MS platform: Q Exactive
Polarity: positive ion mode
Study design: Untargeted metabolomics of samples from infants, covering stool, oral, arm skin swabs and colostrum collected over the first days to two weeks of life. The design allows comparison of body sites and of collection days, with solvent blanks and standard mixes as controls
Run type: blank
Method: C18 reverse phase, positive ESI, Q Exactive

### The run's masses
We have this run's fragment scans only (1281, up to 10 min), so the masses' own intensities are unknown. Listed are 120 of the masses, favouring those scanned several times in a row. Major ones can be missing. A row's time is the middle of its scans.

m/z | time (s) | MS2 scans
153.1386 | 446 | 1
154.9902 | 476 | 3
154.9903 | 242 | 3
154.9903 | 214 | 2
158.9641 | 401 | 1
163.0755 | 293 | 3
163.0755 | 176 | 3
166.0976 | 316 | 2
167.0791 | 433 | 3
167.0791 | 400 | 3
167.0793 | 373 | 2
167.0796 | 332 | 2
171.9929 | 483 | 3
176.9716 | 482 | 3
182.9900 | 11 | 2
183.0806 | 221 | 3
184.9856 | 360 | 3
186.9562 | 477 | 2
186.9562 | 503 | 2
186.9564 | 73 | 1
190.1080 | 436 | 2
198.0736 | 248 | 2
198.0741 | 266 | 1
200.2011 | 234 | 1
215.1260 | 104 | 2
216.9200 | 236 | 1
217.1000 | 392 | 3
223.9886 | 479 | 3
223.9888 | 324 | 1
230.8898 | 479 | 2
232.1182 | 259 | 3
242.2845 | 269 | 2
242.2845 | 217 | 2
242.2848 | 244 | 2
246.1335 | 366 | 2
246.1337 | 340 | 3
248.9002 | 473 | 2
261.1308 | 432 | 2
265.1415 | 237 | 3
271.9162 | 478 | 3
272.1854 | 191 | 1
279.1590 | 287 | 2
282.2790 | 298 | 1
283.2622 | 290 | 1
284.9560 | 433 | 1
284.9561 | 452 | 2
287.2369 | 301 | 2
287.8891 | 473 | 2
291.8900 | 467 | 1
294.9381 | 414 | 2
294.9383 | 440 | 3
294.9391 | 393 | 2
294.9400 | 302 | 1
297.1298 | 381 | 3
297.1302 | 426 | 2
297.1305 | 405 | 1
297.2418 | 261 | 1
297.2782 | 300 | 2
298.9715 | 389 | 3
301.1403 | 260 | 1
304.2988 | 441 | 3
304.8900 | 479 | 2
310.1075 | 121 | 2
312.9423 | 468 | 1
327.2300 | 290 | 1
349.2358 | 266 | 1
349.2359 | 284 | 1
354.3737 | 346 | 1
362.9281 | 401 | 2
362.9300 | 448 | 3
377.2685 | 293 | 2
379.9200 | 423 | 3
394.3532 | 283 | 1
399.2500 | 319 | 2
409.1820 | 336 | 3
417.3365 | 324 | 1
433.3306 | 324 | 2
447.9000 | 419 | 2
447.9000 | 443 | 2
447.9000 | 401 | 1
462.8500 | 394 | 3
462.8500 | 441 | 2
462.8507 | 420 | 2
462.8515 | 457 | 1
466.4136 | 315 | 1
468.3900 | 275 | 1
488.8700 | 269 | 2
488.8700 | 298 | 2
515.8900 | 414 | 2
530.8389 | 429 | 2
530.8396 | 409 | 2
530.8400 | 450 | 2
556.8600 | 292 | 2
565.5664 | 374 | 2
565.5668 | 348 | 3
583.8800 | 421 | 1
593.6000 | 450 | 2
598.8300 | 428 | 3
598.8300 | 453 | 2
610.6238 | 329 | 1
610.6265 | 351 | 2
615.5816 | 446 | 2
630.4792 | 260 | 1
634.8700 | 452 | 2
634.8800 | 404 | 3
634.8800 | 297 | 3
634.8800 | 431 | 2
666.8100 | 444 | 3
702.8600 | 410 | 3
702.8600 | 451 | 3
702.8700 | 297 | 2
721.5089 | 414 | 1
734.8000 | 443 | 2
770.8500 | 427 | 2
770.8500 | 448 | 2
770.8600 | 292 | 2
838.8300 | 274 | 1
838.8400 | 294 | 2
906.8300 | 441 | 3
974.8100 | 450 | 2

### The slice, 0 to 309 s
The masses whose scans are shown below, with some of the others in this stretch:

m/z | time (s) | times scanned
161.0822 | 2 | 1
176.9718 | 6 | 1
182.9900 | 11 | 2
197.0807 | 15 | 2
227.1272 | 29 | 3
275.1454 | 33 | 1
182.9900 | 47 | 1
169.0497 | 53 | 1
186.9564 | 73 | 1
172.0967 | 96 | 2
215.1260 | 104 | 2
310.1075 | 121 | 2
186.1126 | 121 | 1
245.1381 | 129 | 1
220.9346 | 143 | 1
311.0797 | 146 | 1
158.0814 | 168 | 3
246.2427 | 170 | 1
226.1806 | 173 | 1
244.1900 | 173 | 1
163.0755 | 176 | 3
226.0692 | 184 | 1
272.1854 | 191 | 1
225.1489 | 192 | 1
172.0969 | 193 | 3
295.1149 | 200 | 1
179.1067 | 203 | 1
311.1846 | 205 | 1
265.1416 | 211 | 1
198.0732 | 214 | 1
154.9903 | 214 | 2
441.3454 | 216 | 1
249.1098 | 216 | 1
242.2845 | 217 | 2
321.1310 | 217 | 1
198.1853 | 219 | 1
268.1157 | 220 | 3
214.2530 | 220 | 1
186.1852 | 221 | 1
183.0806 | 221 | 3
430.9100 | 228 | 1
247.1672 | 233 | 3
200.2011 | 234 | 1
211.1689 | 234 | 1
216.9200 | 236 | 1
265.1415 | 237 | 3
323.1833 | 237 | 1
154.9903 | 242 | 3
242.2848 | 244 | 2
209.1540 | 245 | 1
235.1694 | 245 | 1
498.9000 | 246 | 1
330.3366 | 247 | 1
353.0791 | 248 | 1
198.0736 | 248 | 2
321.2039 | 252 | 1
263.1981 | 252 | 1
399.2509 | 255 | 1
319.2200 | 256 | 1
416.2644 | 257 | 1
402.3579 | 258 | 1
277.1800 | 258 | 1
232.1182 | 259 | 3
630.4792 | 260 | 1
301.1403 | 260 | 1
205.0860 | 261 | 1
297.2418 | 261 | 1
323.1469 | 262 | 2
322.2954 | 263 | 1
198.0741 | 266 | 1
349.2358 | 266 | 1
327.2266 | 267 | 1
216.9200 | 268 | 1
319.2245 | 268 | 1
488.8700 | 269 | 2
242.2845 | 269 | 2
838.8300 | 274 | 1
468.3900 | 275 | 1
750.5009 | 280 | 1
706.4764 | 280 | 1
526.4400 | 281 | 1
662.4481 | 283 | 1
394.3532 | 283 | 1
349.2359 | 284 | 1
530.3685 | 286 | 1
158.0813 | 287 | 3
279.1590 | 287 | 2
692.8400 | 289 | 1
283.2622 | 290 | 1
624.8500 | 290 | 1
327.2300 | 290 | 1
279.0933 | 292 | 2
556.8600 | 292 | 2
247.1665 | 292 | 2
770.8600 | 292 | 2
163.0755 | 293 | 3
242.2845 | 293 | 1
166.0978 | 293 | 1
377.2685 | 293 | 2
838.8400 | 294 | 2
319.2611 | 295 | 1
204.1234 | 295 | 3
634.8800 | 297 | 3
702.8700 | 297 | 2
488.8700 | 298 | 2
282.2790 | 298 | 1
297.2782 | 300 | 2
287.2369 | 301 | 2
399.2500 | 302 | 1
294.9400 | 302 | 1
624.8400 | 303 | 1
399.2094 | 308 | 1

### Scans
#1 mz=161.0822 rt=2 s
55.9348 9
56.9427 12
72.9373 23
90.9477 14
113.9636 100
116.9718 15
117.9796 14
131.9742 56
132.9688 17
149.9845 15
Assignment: Reads as inorganic or metal-containing ion.

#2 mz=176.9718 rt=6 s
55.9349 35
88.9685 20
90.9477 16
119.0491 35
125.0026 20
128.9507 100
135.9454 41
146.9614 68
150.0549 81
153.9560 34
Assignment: Mass differences fit CH2O to 146.9614. Formula: undetermined. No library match.

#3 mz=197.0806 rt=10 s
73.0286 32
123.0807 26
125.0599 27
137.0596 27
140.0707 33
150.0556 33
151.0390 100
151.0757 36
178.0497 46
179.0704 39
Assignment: Ion C10H13O4+, likely [M+H]+ of C10H12O4; structure open.
Annotated peaks: 179.0704 C10H11O3+ (loss of H2O) | 151.0757 C9H11O2+ (loss of CH2O2) | 151.0390 C8H7O3+ (loss of C2H6O) | 137.0596 C8H9O2+ (loss of C2H4O2) | 125.0599 C7H9O2+ (loss of C3H4O2) | 123.0807 C8H11O+ (loss of C2H2O3) | 73.0286 C3H5O2+

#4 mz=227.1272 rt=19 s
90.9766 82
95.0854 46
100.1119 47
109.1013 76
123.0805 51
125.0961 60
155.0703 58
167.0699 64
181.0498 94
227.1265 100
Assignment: Tentative composition C12H19O4+. This scan alone may not settle the call.
Annotated peaks: 227.1265 precursor | 167.0699 C9H11O3+ (loss of C3H8O) | 155.0703 C8H11O3+ (loss of C4H8O) | 125.0961 C8H13O+ | 123.0805 C8H11O+ | 109.1013 C8H13+ | 95.0854 C7H11+

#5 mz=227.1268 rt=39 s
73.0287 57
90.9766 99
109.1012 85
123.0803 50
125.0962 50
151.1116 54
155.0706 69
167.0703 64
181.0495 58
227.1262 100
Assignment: Tentative composition C12H19O4+. The call may need more than this one scan.
Annotated peaks: 227.1262 precursor | 167.0703 C9H11O3+ (loss of C3H8O) | 155.0706 C8H11O3+ (loss of C4H8O) | 151.1116 C10H15O+ (loss of C2H4O3) | 125.0962 C8H13O+ | 123.0803 C8H11O+ | 109.1012 C8H13+ | 73.0287 C3H5O2+

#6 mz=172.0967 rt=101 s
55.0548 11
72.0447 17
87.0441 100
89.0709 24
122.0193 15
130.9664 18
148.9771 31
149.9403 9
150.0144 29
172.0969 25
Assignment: Tentative composition C8H14NO3+.
Annotated peaks: 172.0969 precursor | 87.0441 C4H7O2+ (loss of C4H7NO) | 72.0447 C3H6NO+ | 55.0548 C4H7+

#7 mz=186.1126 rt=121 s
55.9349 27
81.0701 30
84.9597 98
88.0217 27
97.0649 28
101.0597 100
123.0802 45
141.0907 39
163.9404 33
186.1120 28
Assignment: Tentative composition C9H16NO3+. Another ion of the same compound would help confirm this.

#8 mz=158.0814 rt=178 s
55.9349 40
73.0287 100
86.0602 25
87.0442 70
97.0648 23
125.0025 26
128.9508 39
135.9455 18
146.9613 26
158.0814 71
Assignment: Tentative composition C7H12NO3+.
Annotated peaks: 158.0814 precursor | 97.0648 C6H9O+ (loss of CH3NO2) | 87.0442 C4H7O2+ (loss of C3H5NO) | 86.0602 C4H8NO+ (loss of C3H4O2) | 73.0287 C3H5O2+ (loss of C4H7NO)

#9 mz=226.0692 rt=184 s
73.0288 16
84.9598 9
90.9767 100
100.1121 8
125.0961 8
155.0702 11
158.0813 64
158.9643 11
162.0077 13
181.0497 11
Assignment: Low-mass fragments fit 73.0288 C3H5O2+. Formula: undetermined. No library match.

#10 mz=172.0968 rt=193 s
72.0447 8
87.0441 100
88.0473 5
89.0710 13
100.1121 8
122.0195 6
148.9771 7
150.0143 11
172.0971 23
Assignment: Tentative composition C8H14NO3+.
Annotated peaks: 172.0971 precursor | 100.1121 C6H14N+ (loss of C2O3) | 87.0441 C4H7O2+ (loss of C4H7NO) | 72.0447 C3H6NO+

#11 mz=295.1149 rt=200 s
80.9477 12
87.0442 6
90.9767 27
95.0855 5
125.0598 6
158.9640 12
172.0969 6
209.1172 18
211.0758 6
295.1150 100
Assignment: Low-mass fragments fit 95.0855 C7H11+, 87.0442 C4H7O2+. Formula: undetermined. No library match.

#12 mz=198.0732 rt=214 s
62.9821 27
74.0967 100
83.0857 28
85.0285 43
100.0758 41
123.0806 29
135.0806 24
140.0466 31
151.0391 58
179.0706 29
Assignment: Tentative composition C7H13NNaO4+.
Annotated peaks: 140.0466 C7H8O3+• | 100.0758 C5H10NO+ (loss of C2H3NaO3) | 85.0285 C4H5O2+ | 83.0857 C6H11+ | 74.0967 C4H12N+

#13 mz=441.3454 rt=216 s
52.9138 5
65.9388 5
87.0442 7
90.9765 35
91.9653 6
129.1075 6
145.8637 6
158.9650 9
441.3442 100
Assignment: The ion is C26H46N2NaO2+. Another ion of the same compound would help confirm this.

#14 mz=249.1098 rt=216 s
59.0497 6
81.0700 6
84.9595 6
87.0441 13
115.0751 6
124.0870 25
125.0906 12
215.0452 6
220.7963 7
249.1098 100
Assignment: Ion C12H18NaO4+, likely [M+Na]+ of C12H18O4; structure open.
Candidates for C12H18O4 [M+Na]+, with the chance of each: Dibutyl squarate, CCCCOc1c(OCCCC)c(=O)c1=O 34% | something else 66%
Annotated peaks: 249.1098 precursor | 115.0751 C6H11O2+ | 87.0441 C4H7O2+ | 81.0700 C6H9+ | 59.0497 C3H7O+

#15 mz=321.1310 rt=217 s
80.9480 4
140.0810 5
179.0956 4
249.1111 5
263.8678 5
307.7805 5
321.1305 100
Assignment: The ion is C15H22NaO6+. This scan alone may not settle the call.

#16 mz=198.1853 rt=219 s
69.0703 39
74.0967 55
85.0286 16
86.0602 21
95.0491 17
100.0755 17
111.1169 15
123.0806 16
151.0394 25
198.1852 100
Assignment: Ion C12H24NO+, likely [M+H]+ of C12H23NO; structure open.
Annotated peaks: 198.1852 precursor | 111.1169 C8H15+ (loss of C4H9NO) | 100.0755 C5H10NO+ (loss of C7H14) | 95.0491 C6H7O+ | 86.0602 C4H8NO+ | 74.0967 C4H12N+ | 69.0703 C5H9+

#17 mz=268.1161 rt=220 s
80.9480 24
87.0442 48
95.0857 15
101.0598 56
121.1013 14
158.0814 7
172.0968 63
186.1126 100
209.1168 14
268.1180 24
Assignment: Low-mass fragments fit 121.1013 C9H13+, 95.0857 C7H11+, 87.0442 C4H7O2+. Formula candidates: C13H18NO5+, score 0.18. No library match.

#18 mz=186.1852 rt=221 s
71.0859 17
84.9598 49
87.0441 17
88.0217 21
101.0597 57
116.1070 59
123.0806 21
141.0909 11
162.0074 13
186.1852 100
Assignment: Ion C11H24NO+, likely [M+H]+ of C11H23NO; structure open.

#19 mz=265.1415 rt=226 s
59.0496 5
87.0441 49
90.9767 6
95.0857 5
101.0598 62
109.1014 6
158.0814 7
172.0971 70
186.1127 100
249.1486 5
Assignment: Tentative composition C15H21O4+. The call may need more than this one scan. Some main peaks are unassigned, so the spectrum may be mixed.

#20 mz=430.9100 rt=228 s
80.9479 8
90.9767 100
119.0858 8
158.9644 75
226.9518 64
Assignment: Reads as salt cluster ion.

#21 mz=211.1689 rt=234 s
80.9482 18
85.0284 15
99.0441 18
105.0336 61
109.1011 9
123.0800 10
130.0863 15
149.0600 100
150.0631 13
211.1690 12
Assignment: Tentative composition C13H23O2+. Some main peaks are unassigned, so the spectrum may be mixed.

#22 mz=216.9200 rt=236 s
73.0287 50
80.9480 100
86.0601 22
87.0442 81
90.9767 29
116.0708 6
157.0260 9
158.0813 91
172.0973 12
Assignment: Formula: undetermined. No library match.

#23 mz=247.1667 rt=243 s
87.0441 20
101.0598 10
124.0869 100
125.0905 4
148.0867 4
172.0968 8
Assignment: The ion at 124.0869 would be the monomer if this is a proton-bound dimer. Low-mass fragments fit 87.0441 C4H7O2+. Formula candidates: C14H24NaO2+, score 0.08. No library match.

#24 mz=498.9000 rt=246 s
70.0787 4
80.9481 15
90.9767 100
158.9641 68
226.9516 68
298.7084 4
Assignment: Reads as salt cluster ion.

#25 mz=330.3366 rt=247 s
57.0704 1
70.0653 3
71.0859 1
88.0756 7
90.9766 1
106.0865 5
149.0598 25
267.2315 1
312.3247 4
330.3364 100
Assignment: The ion is C20H44NO2+.

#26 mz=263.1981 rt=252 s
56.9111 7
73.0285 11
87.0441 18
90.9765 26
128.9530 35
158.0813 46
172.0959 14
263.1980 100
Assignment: Low-mass fragments fit 87.0441 C4H7O2+, 73.0285 C3H5O2+. Formula: undetermined. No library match.

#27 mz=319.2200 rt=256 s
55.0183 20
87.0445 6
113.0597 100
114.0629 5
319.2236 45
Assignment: Low-mass fragments fit 87.0445 C4H7O2+, 55.0183 C3H3O+. Formula: undetermined. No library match.

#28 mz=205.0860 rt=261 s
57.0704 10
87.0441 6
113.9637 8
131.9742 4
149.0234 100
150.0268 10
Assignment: Tentatively Monobutyl phthalate, CCCCOC(=O)c1ccccc1C(=O)O (C12H14O4, [M+H-H2O]+).
Candidates for C12H14O4 [M+H-H2O]+, with the chance of each: Monobutyl phthalate, CCCCOC(=O)c1ccccc1C(=O)O 65% | something else 35%
Annotated peaks: 149.0234 C8H5O3+ (loss of C4H8) | 87.0441 C4H7O2+ | 57.0704 C4H9+

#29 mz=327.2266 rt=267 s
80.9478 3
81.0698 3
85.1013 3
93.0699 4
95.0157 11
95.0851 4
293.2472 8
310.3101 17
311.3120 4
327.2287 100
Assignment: Low-mass fragments fit 95.0851 C7H11+, 93.0699 C7H9+, 85.1013 C6H13+, 81.0698 C6H9+. Formula: undetermined. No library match.

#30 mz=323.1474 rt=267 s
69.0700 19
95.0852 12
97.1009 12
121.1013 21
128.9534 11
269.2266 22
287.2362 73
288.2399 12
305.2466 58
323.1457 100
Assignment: Low-mass fragments fit 121.1013 C9H13+, 97.1009 C7H13+, 95.0852 C7H11+, 69.0700 C5H9+. Formula: undetermined. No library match.

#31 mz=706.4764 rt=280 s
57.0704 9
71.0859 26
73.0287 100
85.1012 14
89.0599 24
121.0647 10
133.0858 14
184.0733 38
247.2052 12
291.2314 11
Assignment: Low-mass fragments fit 89.0599 C4H9O2+, 85.1012 C6H13+, 73.0287 C3H5O2+, 71.0859 C5H11+, 57.0704 C4H9+. Possible markers: 89.0599 (polyethylene glycol unit). Formula: undetermined. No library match.

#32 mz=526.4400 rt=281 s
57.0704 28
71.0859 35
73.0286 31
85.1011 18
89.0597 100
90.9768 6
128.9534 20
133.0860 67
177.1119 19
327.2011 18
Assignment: Low-mass fragments fit 89.0597 C4H9O2+, 85.1011 C6H13+, 73.0286 C3H5O2+, 71.0859 C5H11+, 57.0704 C4H9+. Possible markers: 89.0597 (polyethylene glycol unit). Formula: undetermined. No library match.

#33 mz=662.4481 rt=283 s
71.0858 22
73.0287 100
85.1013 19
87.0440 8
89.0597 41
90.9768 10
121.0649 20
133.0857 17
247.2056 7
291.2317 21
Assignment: Ion C34H64NO11+, likely [M+NH4]+ of C34H60O11; structure open.
Candidates for C34H60O11 [M+NH4]+, with the chance of each: CCCCCCCCCc1ccc(OCCOCCOCCOCCOCCOCCOCCOCCOCCOC=O)cc1 (in silico) 14% | CCCCCCCCCc1ccc(OCCOCCOCCOCCOCCOCCOCCOCCOCCC(=O)O)cc1 13% | CCCCCCCCCc1ccc(OCCOCCOCCOCCOCCOCCOCCOCCOCC(=O)OC)cc1 5% | something else 68%
Annotated peaks: 291.2317 C19H31O2+ | 247.2056 C17H27O+ | 133.0857 C6H13O3+ | 121.0649 C8H9O+ | 89.0597 C4H9O2+ | 87.0440 C4H7O2+ | 85.1013 C6H13+ | 73.0287 C3H5O2+ | 71.0858 C5H11+

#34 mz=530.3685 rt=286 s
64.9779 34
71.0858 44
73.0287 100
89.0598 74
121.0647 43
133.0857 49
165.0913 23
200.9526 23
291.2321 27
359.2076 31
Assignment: Tentatively CCCCCCCCc1ccc(OCCOCCOCCOCCOCCOCCOCC=O)cc1 or a related isomer (C28H48O8, [M+NH4]+).
Annotated peaks: 359.2076 C18H31O7+ | 291.2321 C19H31O2+ | 165.0913 C10H13O2+ | 121.0647 C8H9O+ | 73.0287 C3H5O2+ | 71.0858 C5H11+

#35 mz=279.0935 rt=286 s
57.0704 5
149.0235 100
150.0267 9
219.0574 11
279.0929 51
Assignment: Tentative composition C18H16OP+. The call may need more than this one scan. Some main peaks are unassigned, so the spectrum may be mixed.

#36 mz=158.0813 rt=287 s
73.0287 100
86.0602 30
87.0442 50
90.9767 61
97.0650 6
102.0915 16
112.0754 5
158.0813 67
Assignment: Tentative composition C7H12NO3+.
Annotated peaks: 158.0813 precursor | 112.0754 C6H10NO+ (loss of CH2O2) | 102.0915 C5H12NO+ (loss of C2O2) | 97.0650 C6H9O+ (loss of CH3NO2) | 87.0442 C4H7O2+ (loss of C3H5NO) | 86.0602 C4H8NO+ (loss of C3H4O2) | 73.0287 C3H5O2+ (loss of C4H7NO)

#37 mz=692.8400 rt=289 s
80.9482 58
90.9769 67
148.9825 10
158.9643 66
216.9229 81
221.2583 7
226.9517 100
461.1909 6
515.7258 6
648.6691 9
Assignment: Reads as inorganic or metal-containing ion.

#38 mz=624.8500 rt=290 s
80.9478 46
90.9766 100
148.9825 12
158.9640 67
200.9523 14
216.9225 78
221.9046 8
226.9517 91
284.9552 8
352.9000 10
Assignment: Reads as inorganic or metal-containing ion.

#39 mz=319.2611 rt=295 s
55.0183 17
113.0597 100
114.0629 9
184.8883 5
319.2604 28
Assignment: Tentative composition C21H35O2+. This scan alone may not settle the call.
Annotated peaks: 319.2604 precursor | 113.0597 C6H9O2+ | 55.0183 C3H3O+

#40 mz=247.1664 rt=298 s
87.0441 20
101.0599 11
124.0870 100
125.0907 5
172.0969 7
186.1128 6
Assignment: Tentative composition C12H19N6+. Another ion of the same compound would help confirm this.
Annotated peaks: 124.0870 C6H10N3+

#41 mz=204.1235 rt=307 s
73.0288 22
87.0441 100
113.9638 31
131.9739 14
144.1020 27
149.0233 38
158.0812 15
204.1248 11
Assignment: Tentative composition C9H18NO4+.
Annotated peaks: 204.1248 precursor | 158.0812 C7H12NO3+ (loss of C2H6O) | 144.1020 C7H14NO2+ (loss of C2H4O2) | 87.0441 C4H7O2+ | 73.0288 C3H5O2+

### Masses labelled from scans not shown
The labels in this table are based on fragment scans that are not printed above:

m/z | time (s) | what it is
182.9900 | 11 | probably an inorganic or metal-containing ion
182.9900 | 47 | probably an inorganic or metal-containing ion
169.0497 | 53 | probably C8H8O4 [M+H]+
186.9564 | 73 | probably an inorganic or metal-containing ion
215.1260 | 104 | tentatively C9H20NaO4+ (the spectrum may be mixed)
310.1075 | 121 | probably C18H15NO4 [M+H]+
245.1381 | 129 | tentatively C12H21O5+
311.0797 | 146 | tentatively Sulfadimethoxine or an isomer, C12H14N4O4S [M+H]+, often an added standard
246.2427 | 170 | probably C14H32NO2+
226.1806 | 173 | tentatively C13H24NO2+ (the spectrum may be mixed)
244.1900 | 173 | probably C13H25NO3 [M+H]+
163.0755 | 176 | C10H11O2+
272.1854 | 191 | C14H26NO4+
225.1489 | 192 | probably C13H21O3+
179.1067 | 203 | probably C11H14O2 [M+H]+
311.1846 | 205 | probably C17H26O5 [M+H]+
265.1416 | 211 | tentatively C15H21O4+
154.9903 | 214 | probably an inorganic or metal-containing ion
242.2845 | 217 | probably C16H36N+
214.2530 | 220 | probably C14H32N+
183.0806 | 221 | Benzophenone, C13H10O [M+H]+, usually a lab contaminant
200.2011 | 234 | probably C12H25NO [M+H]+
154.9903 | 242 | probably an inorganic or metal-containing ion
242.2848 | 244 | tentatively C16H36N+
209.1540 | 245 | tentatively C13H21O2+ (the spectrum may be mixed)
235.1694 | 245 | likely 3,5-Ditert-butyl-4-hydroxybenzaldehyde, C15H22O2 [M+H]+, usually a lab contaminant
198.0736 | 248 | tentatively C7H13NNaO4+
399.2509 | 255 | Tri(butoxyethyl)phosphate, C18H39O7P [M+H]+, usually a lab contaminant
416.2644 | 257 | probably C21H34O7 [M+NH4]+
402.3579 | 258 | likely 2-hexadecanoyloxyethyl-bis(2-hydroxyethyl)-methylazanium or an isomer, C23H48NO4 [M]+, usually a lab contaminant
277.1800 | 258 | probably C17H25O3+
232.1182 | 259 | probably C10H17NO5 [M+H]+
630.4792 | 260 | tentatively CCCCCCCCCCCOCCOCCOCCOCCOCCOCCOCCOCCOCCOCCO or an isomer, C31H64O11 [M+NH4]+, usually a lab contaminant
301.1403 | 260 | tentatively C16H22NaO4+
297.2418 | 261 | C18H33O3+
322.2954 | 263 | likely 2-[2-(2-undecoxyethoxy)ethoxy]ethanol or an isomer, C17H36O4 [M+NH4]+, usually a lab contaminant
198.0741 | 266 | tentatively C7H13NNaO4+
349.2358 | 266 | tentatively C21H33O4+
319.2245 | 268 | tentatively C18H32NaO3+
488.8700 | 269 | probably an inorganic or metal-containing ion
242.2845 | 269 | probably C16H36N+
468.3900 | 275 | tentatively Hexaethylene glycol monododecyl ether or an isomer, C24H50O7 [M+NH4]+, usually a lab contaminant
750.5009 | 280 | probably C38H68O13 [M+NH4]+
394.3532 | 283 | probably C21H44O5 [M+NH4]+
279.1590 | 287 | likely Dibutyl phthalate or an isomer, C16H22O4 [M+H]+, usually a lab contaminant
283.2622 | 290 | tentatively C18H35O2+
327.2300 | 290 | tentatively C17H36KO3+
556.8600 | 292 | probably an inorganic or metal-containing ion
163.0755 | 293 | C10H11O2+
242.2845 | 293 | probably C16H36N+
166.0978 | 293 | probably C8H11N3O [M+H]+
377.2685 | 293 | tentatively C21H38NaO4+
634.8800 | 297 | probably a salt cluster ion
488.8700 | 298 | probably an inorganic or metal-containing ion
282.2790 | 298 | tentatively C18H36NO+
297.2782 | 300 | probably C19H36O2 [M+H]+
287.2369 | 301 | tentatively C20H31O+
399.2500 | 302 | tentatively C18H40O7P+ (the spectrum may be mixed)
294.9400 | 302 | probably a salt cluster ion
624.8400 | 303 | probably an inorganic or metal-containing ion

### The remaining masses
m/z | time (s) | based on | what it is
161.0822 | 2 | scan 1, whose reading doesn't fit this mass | unknown
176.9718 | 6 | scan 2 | unknown
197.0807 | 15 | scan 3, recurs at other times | probably C10H12O4 [M+H]+ (perhaps background, or a peak's tail)
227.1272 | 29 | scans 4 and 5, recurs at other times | tentatively C12H19O4+ (perhaps background, or a peak's tail)
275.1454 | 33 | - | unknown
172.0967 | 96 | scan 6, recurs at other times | tentatively C8H14NO3+ (perhaps background, or a peak's tail)
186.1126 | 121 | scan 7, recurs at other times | tentatively C9H16NO3+ (perhaps background, or a peak's tail)
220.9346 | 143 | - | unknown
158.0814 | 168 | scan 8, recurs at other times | tentatively C7H12NO3+ (perhaps background, or a peak's tail)
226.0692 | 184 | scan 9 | unknown
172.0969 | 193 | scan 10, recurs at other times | tentatively C8H14NO3+ (perhaps background, or a peak's tail)
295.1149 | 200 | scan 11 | unknown
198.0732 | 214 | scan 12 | tentatively C7H13NNaO4+
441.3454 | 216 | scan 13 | probably C26H46N2NaO2+
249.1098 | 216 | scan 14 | probably C12H18O4 [M+Na]+
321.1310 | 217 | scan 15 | probably C15H22NaO6+
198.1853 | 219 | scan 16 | probably C12H23NO [M+H]+
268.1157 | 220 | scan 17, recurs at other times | unknown (perhaps background, or a peak's tail)
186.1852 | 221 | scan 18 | probably C11H23NO [M+H]+
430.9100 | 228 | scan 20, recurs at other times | probably a salt cluster ion (perhaps background, or a peak's tail)
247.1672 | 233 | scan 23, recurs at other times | unknown (perhaps background, or a peak's tail)
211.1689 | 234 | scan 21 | tentatively C13H23O2+ (the spectrum may be mixed)
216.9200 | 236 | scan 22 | unknown
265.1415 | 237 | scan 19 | tentatively C15H21O4+ (the spectrum may be mixed)
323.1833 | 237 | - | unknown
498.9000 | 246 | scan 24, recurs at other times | probably a salt cluster ion (perhaps background, or a peak's tail)
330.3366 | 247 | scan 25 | probably C20H44NO2+
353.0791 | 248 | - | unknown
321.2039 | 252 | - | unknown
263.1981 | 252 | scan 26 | unknown
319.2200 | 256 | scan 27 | unknown
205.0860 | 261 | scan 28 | tentatively Monobutyl phthalate, C12H14O4 [M+H-H2O]+, usually a lab contaminant
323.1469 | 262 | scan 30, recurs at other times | unknown (perhaps background, or a peak's tail)
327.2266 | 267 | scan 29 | unknown
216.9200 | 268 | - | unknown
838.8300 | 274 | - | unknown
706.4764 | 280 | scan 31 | unknown
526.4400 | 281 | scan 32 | unknown
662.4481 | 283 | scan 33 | probably C34H60O11 [M+NH4]+
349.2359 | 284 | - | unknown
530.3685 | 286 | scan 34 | tentatively CCCCCCCCc1ccc(OCCOCCOCCOCCOCCOCCOCC=O)cc1 or an isomer, C28H48O8 [M+NH4]+, usually a lab contaminant
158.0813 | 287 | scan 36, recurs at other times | tentatively C7H12NO3+ (perhaps background, or a peak's tail)
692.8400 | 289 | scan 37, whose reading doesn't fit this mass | unknown
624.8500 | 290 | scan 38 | probably an inorganic or metal-containing ion
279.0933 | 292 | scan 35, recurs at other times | tentatively C18H16OP+ (the spectrum may be mixed) (perhaps background, or a peak's tail)
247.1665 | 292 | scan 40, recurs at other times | tentatively C12H19N6+ (perhaps background, or a peak's tail)
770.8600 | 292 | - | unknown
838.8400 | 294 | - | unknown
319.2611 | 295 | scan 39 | tentatively C21H35O2+
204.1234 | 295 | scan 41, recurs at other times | tentatively C9H18NO4+ (perhaps background, or a peak's tail)
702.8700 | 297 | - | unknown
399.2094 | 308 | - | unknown